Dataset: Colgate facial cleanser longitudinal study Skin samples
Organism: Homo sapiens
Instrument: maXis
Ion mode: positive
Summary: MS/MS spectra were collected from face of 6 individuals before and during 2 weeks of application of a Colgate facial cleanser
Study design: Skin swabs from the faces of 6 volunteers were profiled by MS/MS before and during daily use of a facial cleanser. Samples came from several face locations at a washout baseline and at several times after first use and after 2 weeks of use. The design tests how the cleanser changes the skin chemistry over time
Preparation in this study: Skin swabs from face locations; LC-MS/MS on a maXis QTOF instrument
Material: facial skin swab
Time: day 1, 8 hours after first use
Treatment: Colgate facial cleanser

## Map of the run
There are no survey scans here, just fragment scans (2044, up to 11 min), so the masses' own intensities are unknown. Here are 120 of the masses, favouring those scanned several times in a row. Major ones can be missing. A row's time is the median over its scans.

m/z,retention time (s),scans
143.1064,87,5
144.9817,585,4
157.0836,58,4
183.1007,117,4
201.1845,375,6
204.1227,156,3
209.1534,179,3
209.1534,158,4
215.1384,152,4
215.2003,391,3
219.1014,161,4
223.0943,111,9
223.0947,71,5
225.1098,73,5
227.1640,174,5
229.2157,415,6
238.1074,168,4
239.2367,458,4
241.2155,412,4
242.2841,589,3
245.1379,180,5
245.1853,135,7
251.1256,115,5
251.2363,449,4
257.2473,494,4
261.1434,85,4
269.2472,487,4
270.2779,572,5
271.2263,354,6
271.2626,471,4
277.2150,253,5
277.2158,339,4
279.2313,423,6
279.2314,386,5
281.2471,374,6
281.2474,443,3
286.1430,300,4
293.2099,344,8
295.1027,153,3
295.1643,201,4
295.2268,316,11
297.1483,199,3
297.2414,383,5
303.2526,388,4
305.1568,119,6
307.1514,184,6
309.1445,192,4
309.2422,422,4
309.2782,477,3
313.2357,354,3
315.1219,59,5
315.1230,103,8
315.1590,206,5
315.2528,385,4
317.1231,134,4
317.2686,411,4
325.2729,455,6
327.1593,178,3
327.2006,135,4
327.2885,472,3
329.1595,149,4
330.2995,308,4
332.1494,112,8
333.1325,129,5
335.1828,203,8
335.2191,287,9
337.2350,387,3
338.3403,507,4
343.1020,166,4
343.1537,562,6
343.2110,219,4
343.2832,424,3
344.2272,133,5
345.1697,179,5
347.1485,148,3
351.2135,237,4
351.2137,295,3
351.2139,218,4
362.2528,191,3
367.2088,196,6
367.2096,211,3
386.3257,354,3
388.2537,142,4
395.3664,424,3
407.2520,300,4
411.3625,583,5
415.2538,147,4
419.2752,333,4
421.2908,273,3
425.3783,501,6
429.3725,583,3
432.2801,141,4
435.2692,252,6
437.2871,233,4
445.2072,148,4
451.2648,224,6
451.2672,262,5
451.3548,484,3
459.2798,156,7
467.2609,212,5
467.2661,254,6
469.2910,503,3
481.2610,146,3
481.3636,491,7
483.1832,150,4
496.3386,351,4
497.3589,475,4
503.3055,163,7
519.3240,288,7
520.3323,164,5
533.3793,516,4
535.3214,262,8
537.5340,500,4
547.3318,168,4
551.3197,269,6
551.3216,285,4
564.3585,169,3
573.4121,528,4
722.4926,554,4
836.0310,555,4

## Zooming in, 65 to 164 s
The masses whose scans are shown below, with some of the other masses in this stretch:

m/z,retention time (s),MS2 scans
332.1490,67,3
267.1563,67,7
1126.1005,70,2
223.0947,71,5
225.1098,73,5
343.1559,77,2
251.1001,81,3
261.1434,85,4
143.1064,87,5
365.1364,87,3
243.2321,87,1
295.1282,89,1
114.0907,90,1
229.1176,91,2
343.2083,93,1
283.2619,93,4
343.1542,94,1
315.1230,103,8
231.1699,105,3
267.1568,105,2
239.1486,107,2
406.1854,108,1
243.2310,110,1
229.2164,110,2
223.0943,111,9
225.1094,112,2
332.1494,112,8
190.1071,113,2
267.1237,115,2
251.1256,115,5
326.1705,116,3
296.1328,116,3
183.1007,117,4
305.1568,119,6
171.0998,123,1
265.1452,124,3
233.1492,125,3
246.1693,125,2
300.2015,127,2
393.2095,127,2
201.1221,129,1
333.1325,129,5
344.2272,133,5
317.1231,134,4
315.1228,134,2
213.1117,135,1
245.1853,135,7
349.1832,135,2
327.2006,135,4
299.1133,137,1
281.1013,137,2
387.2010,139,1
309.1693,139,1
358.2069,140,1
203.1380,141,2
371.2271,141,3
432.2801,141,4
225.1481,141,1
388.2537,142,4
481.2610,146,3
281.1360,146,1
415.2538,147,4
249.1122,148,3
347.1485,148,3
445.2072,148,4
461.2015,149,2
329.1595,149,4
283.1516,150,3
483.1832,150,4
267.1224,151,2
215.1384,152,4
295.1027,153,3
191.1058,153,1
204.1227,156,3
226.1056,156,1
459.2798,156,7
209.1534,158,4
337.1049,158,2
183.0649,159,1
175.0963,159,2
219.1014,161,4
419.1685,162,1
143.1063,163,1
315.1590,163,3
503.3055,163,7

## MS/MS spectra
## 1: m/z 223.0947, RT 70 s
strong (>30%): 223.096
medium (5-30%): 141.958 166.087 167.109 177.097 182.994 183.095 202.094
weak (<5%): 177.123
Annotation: Best ion formula, uncertain: C12H15O4+. This scan alone may not settle the call. Much of the strong signal is not assigned to this ion.

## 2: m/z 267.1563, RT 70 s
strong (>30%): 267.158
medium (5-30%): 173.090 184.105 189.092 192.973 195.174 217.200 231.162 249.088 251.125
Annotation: Best ion formula, uncertain: C15H23O4+. This scan alone may not settle the call.

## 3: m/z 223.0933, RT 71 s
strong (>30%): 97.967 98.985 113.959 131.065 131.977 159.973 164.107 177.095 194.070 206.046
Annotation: Composition C10H16NaO4+; not identified further. This scan alone may not settle the call. Much of the strong signal is not assigned to this ion.

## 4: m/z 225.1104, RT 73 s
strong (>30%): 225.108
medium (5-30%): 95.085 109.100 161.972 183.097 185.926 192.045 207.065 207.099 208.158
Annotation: Best ion formula, uncertain: C10H18NaO4+. This scan alone may not settle the call.
Peaks:
  95.085 C7H11+
  109.100 C8H13+
  207.099 C10H16NaO3+
  225.108 precursor
Structure candidates for C10H18O4 [M+Na]+, most likely first:
  27% Sebacic acid, O=C(O)CCCCCCCCC(=O)O
  73% something else

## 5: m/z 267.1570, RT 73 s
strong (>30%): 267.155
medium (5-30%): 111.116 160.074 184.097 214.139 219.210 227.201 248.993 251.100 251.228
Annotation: Small ions: 111.116 C8H15+. Formula: undetermined. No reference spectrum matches.

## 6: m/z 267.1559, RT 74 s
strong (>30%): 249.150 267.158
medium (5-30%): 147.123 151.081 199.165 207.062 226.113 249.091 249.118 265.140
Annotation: Best ion formula, uncertain: C13H24NaO4+. This scan alone may not settle the call. Much of the strong signal is not assigned to this ion.

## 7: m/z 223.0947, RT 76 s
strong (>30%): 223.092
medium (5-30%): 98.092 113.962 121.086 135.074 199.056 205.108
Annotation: Best ion formula, uncertain: C10H16NaO4+. This scan alone may not settle the call.

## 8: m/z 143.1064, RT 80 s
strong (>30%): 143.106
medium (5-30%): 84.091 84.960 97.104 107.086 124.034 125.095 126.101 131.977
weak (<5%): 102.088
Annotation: Likely formula C8H14O2 ([M+H]+, ion C8H15O2+).

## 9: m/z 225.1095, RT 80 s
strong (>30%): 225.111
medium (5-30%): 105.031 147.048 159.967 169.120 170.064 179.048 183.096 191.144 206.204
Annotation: Best ion formula, uncertain: C10H18NaO4+. This scan alone may not settle the call.

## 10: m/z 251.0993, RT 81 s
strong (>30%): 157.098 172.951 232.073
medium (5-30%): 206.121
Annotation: Best ion formula, uncertain: C10H16N2NaO4+. This scan alone may not settle the call.

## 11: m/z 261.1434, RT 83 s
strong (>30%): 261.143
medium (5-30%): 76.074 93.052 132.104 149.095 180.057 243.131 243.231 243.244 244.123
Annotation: Composition C11H21N2O5+; not identified further. This scan alone may not settle the call.

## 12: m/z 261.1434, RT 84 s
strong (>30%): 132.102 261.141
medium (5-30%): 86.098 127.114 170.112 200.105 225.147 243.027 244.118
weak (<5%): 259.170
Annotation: Neutral losses: NH3 to 244.118, C5H7NO3 to 132.102. Formula: undetermined. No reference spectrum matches.

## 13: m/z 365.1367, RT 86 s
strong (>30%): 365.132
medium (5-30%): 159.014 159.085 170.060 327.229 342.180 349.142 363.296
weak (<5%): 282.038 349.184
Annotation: Best ion formula, uncertain: C20H22NaO5+. This ion alone may not settle the call.

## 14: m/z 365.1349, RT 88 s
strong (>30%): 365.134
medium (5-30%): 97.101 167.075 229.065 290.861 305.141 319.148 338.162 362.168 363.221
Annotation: Best ion formula, uncertain: C20H22NaO5+. This ion alone may not settle the call.

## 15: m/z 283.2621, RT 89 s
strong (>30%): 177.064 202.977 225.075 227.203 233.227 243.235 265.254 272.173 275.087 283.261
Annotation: A weak lead: FA 18:1, C18H34O2, [M+H]+.

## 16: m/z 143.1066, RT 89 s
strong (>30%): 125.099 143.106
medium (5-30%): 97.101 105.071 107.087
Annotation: Best ion formula, uncertain: C8H15O2+. This scan alone may not settle the call.

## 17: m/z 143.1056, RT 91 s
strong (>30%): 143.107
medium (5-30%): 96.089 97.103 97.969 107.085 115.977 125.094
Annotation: Best ion formula, uncertain: C8H15O2+. This scan alone may not settle the call.

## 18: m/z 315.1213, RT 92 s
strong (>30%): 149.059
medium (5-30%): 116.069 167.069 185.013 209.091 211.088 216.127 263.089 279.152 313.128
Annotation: Likely formula C18H18O5 ([M+H]+, ion C18H19O5+). This scan alone may not settle the call.
Peaks:
  149.059 C9H9O2+
  263.089 C14H15O5+

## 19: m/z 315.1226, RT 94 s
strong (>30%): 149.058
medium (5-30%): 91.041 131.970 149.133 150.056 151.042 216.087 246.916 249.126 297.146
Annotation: [M+H]+ of C18H18O5, probably Diethylene glycol dibenzoate, O=C(OCCOCCOC(=O)c1ccccc1)c1ccccc1. This scan alone may not settle the call.
Peaks:
  149.058 C9H9O2+
Structure candidates for C18H18O5 [M+H]+, most likely first:
  83% Diethylene glycol dibenzoate, O=C(OCCOCCOC(=O)c1ccccc1)c1ccccc1
  17% something else

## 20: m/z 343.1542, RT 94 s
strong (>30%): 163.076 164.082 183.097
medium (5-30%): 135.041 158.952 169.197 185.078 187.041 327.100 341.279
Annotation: Best ion formula, uncertain: C20H23O5+. This scan alone may not settle the call. Much of the strong signal is not assigned to this ion.

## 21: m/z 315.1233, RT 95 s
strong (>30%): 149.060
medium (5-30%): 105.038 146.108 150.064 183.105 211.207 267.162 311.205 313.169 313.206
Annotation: Tentatively Diethylene glycol dibenzoate, O=C(OCCOCCOC(=O)c1ccccc1)c1ccccc1 (C18H18O5, [M+H]+). Much of the strong signal is not assigned to this ion.

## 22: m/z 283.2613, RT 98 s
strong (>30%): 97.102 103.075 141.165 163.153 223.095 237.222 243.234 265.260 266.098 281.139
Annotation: Composition C18H35O2+; not identified further. This scan alone may not settle the call.

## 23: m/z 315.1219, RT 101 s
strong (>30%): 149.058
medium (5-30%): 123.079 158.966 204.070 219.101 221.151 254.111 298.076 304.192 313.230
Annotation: Best ion formula, uncertain: C18H19O5+. This scan alone may not settle the call. Much of the strong signal is not assigned to this ion.

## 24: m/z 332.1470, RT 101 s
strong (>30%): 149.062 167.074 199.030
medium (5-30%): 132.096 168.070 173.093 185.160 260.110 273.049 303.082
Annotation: Best ion formula, uncertain: C18H22NO5+. This scan alone may not settle the call. Much of the strong signal is not assigned to this ion.

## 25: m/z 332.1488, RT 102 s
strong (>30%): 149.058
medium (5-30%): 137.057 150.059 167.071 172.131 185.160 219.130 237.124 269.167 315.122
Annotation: Best ion formula, uncertain: C18H22NO5+.
Peaks:
  149.058 C9H9O2+
  167.071 C9H11O3+
  315.122 C18H19O5+

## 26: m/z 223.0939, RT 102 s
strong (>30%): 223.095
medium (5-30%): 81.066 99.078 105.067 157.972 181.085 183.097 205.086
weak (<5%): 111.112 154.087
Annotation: Best ion formula, uncertain: C10H16NaO4+.

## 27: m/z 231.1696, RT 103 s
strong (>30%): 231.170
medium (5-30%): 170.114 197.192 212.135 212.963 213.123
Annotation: Best ion formula, uncertain: C11H23N2O3+. This scan alone may not settle the call.

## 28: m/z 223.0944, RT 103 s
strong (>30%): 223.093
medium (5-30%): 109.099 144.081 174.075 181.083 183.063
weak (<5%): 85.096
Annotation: Best ion formula, uncertain: C10H16NaO4+. This scan alone may not settle the call.
Peaks:
  181.083 C8H14NaO3+
  183.063 C7H12NaO4+
  223.093 precursor
Structure candidates for C10H16O4 [M+Na]+, most likely first:
  10% (3-formyloxy-2,2,4,4-tetramethylcyclobutyl) formate, CC1(C)C(OC=O)C(C)(C)C1OC=O
  90% something else

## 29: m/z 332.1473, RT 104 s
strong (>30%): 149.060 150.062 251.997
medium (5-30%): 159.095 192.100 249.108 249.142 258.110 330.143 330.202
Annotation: Best ion formula, uncertain: C18H22NO5+.

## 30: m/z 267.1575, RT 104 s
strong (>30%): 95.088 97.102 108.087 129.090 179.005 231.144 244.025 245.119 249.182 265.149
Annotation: Best ion formula, uncertain: C15H23O4+. This scan alone may not settle the call.

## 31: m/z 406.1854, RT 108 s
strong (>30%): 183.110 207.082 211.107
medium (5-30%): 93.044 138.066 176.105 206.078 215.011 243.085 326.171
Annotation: Best ion formula, uncertain: C21H28NO7+. This scan alone may not settle the call.

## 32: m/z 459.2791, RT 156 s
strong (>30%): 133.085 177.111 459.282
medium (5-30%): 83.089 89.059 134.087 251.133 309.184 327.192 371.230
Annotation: [M+H]+ of C20H42O11, probably decaethylene glycol, OCCOCCOCCOCCOCCOCCOCCOCCOCCOCCO.

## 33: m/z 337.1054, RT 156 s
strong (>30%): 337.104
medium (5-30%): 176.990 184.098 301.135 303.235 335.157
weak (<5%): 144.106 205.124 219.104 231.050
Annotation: Best ion formula, uncertain: C18H18NaO5+. This ion alone may not settle the call.

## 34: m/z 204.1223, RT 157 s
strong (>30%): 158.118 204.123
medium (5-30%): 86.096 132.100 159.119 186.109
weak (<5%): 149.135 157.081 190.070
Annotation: Composition C9H18NO4+; not identified further. This scan alone may not settle the call.
Peaks:
  86.096 C5H12N+
  158.118 C8H16NO2+
  204.123 precursor

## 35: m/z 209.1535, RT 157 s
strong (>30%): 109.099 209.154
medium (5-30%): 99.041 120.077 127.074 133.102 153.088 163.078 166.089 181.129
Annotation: Likely formula C13H20O2 ([M+H]+, ion C13H21O2+).

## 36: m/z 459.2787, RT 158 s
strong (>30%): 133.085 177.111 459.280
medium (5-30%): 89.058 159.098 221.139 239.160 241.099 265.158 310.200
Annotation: [M+H]+ of C20H42O11, probably decaethylene glycol, OCCOCCOCCOCCOCCOCCOCCOCCOCCOCCO.
Peaks:
  133.085 C6H13O3+
  177.111 C8H17O4+
  221.139 C10H21O5+
  459.280 precursor
Structure candidates for C20H42O11 [M+H]+, most likely first:
  83% decaethylene glycol, OCCOCCOCCOCCOCCOCCOCCOCCOCCOCCO
  17% something else

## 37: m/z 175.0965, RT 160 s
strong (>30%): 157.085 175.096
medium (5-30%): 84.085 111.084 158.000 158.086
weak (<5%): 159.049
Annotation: Likely formula C8H14O4 ([M+H]+, ion C8H15O4+).

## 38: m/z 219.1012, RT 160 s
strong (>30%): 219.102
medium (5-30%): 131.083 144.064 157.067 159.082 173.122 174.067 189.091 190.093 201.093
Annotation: Composition C13H15O3+; not identified further. This scan alone may not settle the call.

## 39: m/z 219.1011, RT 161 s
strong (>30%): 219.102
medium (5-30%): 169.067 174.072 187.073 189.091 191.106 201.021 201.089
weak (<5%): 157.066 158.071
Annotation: Composition C13H15O3+; not identified further. This scan alone may not settle the call.

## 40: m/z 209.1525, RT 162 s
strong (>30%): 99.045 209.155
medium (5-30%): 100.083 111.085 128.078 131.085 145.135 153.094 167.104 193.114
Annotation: Best ion formula, uncertain: C13H21O2+.

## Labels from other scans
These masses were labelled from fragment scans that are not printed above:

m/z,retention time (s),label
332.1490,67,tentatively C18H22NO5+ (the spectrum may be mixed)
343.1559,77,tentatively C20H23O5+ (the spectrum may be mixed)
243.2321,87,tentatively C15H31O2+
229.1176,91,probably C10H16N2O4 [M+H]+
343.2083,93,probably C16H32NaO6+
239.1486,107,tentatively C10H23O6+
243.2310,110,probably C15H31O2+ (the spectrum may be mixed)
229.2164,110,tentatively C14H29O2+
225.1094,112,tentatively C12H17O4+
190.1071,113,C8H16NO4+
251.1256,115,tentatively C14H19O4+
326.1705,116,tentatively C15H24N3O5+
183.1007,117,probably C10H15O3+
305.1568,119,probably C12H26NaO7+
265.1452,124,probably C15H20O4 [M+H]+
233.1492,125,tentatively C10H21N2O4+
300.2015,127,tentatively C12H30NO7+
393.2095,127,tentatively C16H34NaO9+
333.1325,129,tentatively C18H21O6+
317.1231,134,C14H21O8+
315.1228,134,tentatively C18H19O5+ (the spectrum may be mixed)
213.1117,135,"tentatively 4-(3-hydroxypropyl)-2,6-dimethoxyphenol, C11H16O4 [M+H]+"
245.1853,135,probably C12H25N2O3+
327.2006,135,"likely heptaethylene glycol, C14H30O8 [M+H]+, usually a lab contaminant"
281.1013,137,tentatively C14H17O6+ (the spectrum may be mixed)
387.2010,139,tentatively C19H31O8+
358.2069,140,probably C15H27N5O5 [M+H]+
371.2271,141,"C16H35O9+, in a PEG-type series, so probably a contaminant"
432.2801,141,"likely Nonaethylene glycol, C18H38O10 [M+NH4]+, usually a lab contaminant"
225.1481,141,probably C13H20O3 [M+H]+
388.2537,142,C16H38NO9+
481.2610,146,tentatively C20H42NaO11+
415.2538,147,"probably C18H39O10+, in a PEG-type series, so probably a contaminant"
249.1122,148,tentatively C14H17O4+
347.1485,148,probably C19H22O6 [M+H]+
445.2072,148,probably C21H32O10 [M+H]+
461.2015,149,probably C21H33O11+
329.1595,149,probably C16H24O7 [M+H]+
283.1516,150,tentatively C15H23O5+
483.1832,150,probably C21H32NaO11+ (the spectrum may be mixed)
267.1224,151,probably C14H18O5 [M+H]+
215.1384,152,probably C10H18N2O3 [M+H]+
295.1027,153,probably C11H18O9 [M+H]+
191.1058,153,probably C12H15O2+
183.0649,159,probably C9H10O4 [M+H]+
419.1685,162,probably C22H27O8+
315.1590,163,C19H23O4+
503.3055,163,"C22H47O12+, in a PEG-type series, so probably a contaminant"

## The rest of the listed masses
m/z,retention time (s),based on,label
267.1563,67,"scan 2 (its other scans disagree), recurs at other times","tentatively C15H23O4+ (perhaps background, or a peak's tail)"
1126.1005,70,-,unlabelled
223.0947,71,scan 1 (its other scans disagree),tentatively C12H15O4+ (the spectrum may be mixed)
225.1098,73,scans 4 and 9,tentatively C10H18NaO4+
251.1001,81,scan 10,tentatively C10H16N2NaO4+
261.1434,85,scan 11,probably C11H21N2O5+
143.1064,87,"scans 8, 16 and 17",probably C8H14O2 [M+H]+
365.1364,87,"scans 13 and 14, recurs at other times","tentatively C20H22NaO5+ (perhaps background, or a peak's tail)"
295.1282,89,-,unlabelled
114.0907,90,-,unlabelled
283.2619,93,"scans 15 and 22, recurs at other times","tentatively FA 18:1, C18H34O2 [M+H]+ (perhaps background, or a peak's tail)"
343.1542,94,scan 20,tentatively C20H23O5+ (the spectrum may be mixed)
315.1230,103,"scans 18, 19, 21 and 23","likely Diethylene glycol dibenzoate, C18H18O5 [M+H]+, usually a lab contaminant"
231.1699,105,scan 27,tentatively C11H23N2O3+
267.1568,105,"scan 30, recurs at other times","tentatively C15H23O4+ (perhaps background, or a peak's tail)"
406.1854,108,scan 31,tentatively C21H28NO7+
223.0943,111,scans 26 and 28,tentatively C10H16NaO4+
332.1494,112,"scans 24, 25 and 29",tentatively C18H22NO5+ (the spectrum may be mixed)
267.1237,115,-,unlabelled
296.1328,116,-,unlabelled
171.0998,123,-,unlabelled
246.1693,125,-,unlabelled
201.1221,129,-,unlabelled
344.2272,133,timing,"probably [M+NH4]+ of the molecule that gives 327.2006 (likely heptaethylene glycol), usually a lab contaminant"
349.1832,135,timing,"probably [M+Na]+ of the molecule that gives 327.2006 (likely heptaethylene glycol), usually a lab contaminant"
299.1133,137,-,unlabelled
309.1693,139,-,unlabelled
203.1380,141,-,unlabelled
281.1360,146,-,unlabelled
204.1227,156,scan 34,probably C9H18NO4+
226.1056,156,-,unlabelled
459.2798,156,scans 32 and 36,"likely decaethylene glycol, C20H42O11 [M+H]+, usually a lab contaminant"
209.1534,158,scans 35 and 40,probably C13H20O2 [M+H]+
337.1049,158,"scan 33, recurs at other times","tentatively C18H18NaO5+ (perhaps background, or a peak's tail)"
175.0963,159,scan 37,probably C8H14O4 [M+H]+
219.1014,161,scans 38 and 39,probably C13H15O3+
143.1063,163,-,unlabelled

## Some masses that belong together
- At 135 s, 3 masses probably come from one molecule, likely heptaethylene glycol (C14H30O8), usually a lab contaminant: 327.2006 [M+H]+, 349.1832 [M+Na]+ and 344.2272 [M+NH4]+.